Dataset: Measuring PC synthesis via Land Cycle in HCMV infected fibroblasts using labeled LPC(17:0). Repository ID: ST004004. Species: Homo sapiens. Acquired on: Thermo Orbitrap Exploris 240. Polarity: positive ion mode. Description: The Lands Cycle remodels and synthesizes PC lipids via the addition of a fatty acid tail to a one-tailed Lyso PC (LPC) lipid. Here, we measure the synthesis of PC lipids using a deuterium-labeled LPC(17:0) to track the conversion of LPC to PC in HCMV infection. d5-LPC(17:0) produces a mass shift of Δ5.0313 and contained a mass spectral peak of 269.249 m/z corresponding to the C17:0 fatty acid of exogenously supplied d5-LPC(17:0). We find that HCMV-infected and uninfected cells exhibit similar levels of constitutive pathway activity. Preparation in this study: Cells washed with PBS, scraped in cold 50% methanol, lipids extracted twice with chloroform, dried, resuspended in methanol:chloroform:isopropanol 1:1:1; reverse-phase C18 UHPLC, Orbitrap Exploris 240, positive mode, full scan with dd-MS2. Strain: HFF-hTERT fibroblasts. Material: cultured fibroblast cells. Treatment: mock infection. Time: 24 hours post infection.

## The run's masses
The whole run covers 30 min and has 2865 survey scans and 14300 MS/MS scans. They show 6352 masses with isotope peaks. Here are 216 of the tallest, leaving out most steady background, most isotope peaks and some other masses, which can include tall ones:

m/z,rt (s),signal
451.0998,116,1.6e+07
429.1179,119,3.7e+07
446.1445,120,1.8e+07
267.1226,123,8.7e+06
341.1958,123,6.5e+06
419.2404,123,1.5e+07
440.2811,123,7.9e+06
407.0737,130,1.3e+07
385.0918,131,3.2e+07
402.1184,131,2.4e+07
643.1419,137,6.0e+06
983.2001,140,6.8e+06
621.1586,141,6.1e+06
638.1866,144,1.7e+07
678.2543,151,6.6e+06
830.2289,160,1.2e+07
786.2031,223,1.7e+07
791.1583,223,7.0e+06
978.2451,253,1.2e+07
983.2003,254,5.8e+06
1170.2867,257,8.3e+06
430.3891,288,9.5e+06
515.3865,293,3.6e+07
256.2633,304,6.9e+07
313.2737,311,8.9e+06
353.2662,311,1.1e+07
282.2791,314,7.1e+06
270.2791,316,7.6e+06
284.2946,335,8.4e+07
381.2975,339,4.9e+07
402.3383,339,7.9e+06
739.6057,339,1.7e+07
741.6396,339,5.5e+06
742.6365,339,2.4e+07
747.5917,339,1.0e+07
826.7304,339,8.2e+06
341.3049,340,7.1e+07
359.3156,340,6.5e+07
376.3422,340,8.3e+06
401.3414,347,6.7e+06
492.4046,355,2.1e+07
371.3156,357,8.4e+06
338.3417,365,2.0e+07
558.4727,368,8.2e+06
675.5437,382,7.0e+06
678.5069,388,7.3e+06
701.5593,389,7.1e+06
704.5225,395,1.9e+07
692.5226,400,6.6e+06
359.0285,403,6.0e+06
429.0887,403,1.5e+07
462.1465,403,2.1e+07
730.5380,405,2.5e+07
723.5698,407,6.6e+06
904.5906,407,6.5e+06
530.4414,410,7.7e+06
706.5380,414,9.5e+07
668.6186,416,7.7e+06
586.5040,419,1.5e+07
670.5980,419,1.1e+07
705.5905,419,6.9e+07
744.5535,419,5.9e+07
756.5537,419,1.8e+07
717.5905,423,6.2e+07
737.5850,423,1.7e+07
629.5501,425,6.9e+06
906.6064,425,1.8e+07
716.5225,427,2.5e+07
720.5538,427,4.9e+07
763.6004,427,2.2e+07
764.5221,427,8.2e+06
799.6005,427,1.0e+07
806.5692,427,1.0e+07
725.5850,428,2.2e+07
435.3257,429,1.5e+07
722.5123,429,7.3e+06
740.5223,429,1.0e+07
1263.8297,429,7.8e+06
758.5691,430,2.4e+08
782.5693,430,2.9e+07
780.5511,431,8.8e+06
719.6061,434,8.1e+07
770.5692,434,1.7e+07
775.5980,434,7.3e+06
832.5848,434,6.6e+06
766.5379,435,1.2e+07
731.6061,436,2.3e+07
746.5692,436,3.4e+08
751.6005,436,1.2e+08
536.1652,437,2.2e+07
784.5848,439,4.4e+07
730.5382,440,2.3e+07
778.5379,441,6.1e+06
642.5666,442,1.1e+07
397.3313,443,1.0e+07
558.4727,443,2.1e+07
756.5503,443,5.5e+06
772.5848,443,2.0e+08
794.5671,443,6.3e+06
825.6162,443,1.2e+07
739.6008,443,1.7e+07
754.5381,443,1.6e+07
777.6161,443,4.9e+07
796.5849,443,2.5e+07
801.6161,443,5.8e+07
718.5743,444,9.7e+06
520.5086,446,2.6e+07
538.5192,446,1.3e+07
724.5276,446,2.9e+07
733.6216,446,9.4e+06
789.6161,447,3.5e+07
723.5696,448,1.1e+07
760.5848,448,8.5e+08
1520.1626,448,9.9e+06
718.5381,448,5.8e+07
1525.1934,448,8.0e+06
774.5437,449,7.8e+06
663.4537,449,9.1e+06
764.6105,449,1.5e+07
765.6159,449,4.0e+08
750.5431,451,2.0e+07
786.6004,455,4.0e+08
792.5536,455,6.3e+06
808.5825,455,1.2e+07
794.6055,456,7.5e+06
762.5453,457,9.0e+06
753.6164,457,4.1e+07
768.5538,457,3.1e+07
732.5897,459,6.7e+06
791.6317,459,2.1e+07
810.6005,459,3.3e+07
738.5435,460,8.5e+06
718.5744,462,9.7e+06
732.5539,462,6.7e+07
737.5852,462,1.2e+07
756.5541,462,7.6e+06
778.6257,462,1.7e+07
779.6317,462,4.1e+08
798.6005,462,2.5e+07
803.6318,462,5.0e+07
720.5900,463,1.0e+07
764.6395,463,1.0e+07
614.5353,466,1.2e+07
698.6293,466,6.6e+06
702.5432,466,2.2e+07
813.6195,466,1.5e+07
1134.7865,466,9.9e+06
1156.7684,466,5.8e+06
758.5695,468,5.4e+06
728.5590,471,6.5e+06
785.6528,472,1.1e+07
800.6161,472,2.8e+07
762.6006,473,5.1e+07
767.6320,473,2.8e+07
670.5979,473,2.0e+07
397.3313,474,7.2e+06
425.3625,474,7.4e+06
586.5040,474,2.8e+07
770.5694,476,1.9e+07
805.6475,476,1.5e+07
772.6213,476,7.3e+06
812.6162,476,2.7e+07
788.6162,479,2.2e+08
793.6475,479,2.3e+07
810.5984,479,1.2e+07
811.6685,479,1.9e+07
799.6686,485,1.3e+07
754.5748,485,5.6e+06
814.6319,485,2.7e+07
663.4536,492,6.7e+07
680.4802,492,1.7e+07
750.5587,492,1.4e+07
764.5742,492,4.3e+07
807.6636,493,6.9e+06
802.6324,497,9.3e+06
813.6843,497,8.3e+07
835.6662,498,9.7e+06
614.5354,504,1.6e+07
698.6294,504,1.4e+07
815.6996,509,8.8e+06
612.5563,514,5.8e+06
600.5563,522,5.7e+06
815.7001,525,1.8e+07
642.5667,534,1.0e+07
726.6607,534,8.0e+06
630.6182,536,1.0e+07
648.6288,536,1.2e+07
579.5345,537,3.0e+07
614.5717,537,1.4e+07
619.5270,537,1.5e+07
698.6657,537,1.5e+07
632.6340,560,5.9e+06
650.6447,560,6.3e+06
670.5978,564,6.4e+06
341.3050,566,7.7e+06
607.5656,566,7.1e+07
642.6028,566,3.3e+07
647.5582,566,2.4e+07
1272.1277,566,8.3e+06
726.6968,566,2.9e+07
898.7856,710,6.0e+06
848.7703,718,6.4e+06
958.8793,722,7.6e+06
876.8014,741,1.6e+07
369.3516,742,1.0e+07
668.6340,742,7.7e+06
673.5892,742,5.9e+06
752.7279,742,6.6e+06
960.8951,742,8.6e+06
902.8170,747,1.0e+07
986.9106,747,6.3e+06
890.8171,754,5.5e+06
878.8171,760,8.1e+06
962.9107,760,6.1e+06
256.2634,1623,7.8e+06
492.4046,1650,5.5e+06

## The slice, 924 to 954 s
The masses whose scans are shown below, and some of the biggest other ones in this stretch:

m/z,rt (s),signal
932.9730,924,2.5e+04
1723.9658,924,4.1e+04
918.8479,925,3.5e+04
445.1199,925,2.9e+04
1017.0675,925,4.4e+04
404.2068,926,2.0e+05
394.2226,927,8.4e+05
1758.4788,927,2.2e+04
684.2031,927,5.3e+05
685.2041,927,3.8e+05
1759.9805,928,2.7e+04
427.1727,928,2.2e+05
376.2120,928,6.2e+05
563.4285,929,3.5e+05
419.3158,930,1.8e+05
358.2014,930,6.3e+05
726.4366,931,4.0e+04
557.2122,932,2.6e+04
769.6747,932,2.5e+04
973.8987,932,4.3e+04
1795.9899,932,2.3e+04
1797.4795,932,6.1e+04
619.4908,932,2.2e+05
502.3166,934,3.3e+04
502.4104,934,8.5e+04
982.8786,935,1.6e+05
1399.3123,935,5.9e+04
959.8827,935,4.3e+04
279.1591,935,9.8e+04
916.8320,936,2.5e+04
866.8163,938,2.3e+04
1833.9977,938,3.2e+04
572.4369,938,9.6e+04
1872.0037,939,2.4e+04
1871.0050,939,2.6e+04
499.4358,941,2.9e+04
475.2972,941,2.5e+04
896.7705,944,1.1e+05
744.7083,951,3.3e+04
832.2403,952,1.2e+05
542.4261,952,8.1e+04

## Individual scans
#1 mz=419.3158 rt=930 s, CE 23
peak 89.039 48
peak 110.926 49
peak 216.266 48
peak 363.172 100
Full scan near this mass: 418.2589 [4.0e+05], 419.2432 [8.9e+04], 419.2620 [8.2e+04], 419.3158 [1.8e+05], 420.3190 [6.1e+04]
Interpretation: Ion formula probably C26H43O4+. Some main peaks are unassigned, so the spectrum may be mixed.

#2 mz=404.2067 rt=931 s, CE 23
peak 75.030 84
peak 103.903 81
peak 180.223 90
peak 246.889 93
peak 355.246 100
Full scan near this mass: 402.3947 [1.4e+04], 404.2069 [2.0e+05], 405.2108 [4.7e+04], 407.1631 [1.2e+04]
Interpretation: Ion formula probably C22H30NO6+. This scan alone may not settle the call. Some main peaks are unassigned, so the spectrum may be mixed.

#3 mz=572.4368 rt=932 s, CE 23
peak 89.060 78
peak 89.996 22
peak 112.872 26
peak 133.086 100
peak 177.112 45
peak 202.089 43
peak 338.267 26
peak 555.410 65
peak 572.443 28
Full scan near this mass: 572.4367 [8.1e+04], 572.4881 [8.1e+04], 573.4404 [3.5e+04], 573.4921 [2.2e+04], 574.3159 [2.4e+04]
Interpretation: [M+NH4]+ of C28H58O10; a weak lead is CCCCCCCCCCOCCOCCOCCOCCOCCOCCOCCOCCOCCO or something close to it. Likely class: Organooxygen compounds. The spectrum may be mixed.
Chance of each structure for C28H58O10 [M+NH4]+: CCCCCCCCCCOCCOCCOCCOCCOCCOCCOCCOCCOCCO (39%); none of these (61%)

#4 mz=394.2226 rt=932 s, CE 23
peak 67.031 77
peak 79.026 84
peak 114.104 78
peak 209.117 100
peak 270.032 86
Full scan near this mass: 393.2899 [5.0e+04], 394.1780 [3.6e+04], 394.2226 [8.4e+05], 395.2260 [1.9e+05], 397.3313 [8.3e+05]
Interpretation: Ion formula probably C21H32NO6+. This scan alone may not settle the call.

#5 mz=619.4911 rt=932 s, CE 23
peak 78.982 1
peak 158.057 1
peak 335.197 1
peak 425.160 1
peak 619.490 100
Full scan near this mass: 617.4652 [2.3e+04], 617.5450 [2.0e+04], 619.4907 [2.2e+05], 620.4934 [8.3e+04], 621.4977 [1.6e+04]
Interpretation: Ion formula probably C36H68NaO6+. This scan alone may not settle the call.

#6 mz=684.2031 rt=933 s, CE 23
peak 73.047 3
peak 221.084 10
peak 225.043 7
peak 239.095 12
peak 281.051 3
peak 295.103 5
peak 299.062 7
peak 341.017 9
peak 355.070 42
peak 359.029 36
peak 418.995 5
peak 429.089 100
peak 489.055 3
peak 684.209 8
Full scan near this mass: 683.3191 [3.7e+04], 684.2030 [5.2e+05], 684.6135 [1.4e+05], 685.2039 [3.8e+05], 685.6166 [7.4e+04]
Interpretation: Reads as siloxane background ion.

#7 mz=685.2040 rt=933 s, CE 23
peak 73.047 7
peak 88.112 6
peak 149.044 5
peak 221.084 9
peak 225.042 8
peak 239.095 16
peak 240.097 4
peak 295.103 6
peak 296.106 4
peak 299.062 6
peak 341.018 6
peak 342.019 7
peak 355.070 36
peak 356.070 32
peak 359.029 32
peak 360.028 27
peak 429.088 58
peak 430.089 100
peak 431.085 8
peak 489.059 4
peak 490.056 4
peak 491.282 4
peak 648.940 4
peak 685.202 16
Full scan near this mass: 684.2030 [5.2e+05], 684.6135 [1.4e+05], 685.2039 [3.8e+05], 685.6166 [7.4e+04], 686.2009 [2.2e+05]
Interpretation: Reads as siloxane background ion.

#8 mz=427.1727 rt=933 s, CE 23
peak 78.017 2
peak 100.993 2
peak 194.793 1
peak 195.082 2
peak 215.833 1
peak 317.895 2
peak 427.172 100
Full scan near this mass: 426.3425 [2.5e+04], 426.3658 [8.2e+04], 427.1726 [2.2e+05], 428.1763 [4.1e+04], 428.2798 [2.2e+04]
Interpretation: Ion formula probably C22H28NaO7+. This scan alone may not settle the call.

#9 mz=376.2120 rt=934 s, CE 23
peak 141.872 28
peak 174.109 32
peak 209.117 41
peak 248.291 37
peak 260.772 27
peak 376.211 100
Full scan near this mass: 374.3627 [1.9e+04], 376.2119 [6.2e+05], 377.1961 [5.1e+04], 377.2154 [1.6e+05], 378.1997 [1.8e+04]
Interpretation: Ion formula probably C21H30NO5+. This scan alone may not settle the call.

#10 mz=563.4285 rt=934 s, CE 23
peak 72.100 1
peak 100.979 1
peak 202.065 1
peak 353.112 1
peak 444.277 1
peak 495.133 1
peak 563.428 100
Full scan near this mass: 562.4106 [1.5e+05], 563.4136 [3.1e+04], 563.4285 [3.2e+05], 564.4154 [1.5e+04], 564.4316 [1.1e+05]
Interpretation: Ion formula probably C32H60NaO6+. This scan alone may not settle the call.

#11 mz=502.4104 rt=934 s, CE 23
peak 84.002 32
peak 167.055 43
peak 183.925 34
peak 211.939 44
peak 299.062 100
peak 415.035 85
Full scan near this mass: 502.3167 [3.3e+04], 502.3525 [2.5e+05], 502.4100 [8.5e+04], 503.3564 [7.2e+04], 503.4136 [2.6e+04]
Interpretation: Reads as siloxane background ion. This scan alone may not settle the call. The spectrum may be mixed.

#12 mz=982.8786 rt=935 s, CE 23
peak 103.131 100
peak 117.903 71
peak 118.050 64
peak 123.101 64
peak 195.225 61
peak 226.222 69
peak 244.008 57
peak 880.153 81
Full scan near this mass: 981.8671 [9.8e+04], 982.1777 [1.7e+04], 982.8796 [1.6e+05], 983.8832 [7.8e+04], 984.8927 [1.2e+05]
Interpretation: Ion formula probably C63H116NO6+. This scan alone may not settle the call. Some main peaks are unassigned, so the spectrum may be mixed.

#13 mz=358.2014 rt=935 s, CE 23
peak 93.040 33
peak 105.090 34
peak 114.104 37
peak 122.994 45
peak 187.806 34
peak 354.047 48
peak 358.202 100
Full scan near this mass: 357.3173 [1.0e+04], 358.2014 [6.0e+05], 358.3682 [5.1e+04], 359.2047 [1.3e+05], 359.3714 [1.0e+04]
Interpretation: Ion formula probably C21H28NO4+. This scan alone may not settle the call.

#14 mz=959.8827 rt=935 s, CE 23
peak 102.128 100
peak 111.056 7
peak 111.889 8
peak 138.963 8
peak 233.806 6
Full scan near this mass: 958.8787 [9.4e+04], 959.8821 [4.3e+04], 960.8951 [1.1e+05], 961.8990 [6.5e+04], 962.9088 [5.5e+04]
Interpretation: Ion formula probably C61H116NO6+. What was isolated is the M+1 isotope of that ion.

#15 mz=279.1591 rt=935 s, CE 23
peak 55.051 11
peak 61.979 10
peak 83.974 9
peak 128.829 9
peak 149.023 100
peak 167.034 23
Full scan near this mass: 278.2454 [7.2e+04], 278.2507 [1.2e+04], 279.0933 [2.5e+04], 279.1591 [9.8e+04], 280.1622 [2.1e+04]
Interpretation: Likely formula C16H22O4 ([M+H]+, ion C16H23O4+). Likely class: Benzene and substituted derivatives.
Chance of each structure for C16H22O4 [M+H]+: Dibutyl phthalate, CCCCOC(=O)c1ccccc1C(=O)OCCCC (19%); Diisobutyl phthalate, CC(C)COC(=O)c1ccccc1C(=O)OCC(C)C (5%); Octyl hydrogen phthalate, CCCCCCCCOC(=O)c1ccccc1C(=O)O (3%); none of these (73%)

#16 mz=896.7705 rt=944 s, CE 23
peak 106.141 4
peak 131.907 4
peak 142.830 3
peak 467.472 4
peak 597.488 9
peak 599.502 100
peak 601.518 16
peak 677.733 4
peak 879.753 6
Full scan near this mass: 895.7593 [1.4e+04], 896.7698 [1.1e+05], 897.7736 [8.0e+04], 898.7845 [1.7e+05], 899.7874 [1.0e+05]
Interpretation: Assigned product ions: 601.518 C39H69O4+, 599.502 C39H67O4+. Likely formula C57H98O6 ([M+NH4]+, ion C57H102NO6+). Likely class: Glycerolipids.

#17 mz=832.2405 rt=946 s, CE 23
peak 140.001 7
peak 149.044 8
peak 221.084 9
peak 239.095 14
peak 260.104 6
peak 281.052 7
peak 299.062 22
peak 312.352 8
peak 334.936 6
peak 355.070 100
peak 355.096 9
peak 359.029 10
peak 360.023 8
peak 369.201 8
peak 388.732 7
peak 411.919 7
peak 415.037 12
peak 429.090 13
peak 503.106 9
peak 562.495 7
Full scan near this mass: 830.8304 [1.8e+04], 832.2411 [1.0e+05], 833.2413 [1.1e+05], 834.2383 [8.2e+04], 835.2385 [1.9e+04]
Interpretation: Reads as siloxane background ion. This scan alone may not settle the call.

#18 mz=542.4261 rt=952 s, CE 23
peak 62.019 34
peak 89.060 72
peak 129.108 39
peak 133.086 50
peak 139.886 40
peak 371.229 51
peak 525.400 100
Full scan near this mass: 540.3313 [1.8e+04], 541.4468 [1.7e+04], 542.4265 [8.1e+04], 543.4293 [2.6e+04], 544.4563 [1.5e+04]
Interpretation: Likely formula C27H56O9 ([M+NH4]+, ion C27H60NO9+). Likely class: Organooxygen compounds.
Chance of each structure for C27H56O9 [M+NH4]+: CCCCCCCCCCCOCCOCCOCCOCCOCCOCCOCCOCCO (46%); none of these (54%)

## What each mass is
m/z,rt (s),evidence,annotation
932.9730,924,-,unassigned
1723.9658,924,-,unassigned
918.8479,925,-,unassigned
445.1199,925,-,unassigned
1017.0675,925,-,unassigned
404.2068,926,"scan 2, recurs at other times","tentatively C22H30NO6+ (the spectrum may be mixed) (perhaps background, or a peak's tail)"
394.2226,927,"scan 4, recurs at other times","tentatively C21H32NO6+ (perhaps background, or a peak's tail)"
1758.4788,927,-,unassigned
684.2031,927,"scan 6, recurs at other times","probably a siloxane background ion (perhaps background, or a peak's tail)"
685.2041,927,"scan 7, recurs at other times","probably a siloxane background ion (perhaps background, or a peak's tail)"
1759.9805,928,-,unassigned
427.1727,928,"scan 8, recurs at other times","tentatively C22H28NaO7+ (perhaps background, or a peak's tail)"
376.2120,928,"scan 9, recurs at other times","tentatively C21H30NO5+ (perhaps background, or a peak's tail)"
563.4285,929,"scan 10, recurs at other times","tentatively C32H60NaO6+ (perhaps background, or a peak's tail)"
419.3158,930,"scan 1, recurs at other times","tentatively C26H43O4+ (the spectrum may be mixed) (perhaps background, or a peak's tail)"
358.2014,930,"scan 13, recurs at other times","tentatively C21H28NO4+ (perhaps background, or a peak's tail)"
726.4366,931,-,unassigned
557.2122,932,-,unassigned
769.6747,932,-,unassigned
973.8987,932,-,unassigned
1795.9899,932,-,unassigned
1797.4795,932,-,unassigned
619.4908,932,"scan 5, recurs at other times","tentatively C36H68NaO6+ (perhaps background, or a peak's tail)"
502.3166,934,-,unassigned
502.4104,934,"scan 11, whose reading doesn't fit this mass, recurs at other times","unassigned (perhaps background, or a peak's tail)"
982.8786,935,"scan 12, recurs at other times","tentatively C63H116NO6+ (the spectrum may be mixed) (perhaps background, or a peak's tail)"
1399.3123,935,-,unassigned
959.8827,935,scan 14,perhaps an isotope peak of C61H116NO6+
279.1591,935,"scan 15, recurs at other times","probably C16H22O4 [M+H]+ (perhaps background, or a peak's tail)"
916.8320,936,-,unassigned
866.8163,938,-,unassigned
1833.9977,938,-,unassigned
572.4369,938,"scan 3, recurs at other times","tentatively CCCCCCCCCCOCCOCCOCCOCCOCCOCCOCCOCCOCCO or an isomer, C28H58O10 [M+NH4]+ (the spectrum may be mixed), usually a lab contaminant (perhaps background, or a peak's tail)"
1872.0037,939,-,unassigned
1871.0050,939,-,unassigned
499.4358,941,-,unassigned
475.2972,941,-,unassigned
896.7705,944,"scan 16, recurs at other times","probably C57H98O6 [M+NH4]+ (perhaps background, or a peak's tail)"
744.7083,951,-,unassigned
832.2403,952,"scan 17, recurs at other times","probably a siloxane background ion (perhaps background, or a peak's tail)"
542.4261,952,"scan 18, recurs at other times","probably C27H56O9 [M+NH4]+ (perhaps background, or a peak's tail)"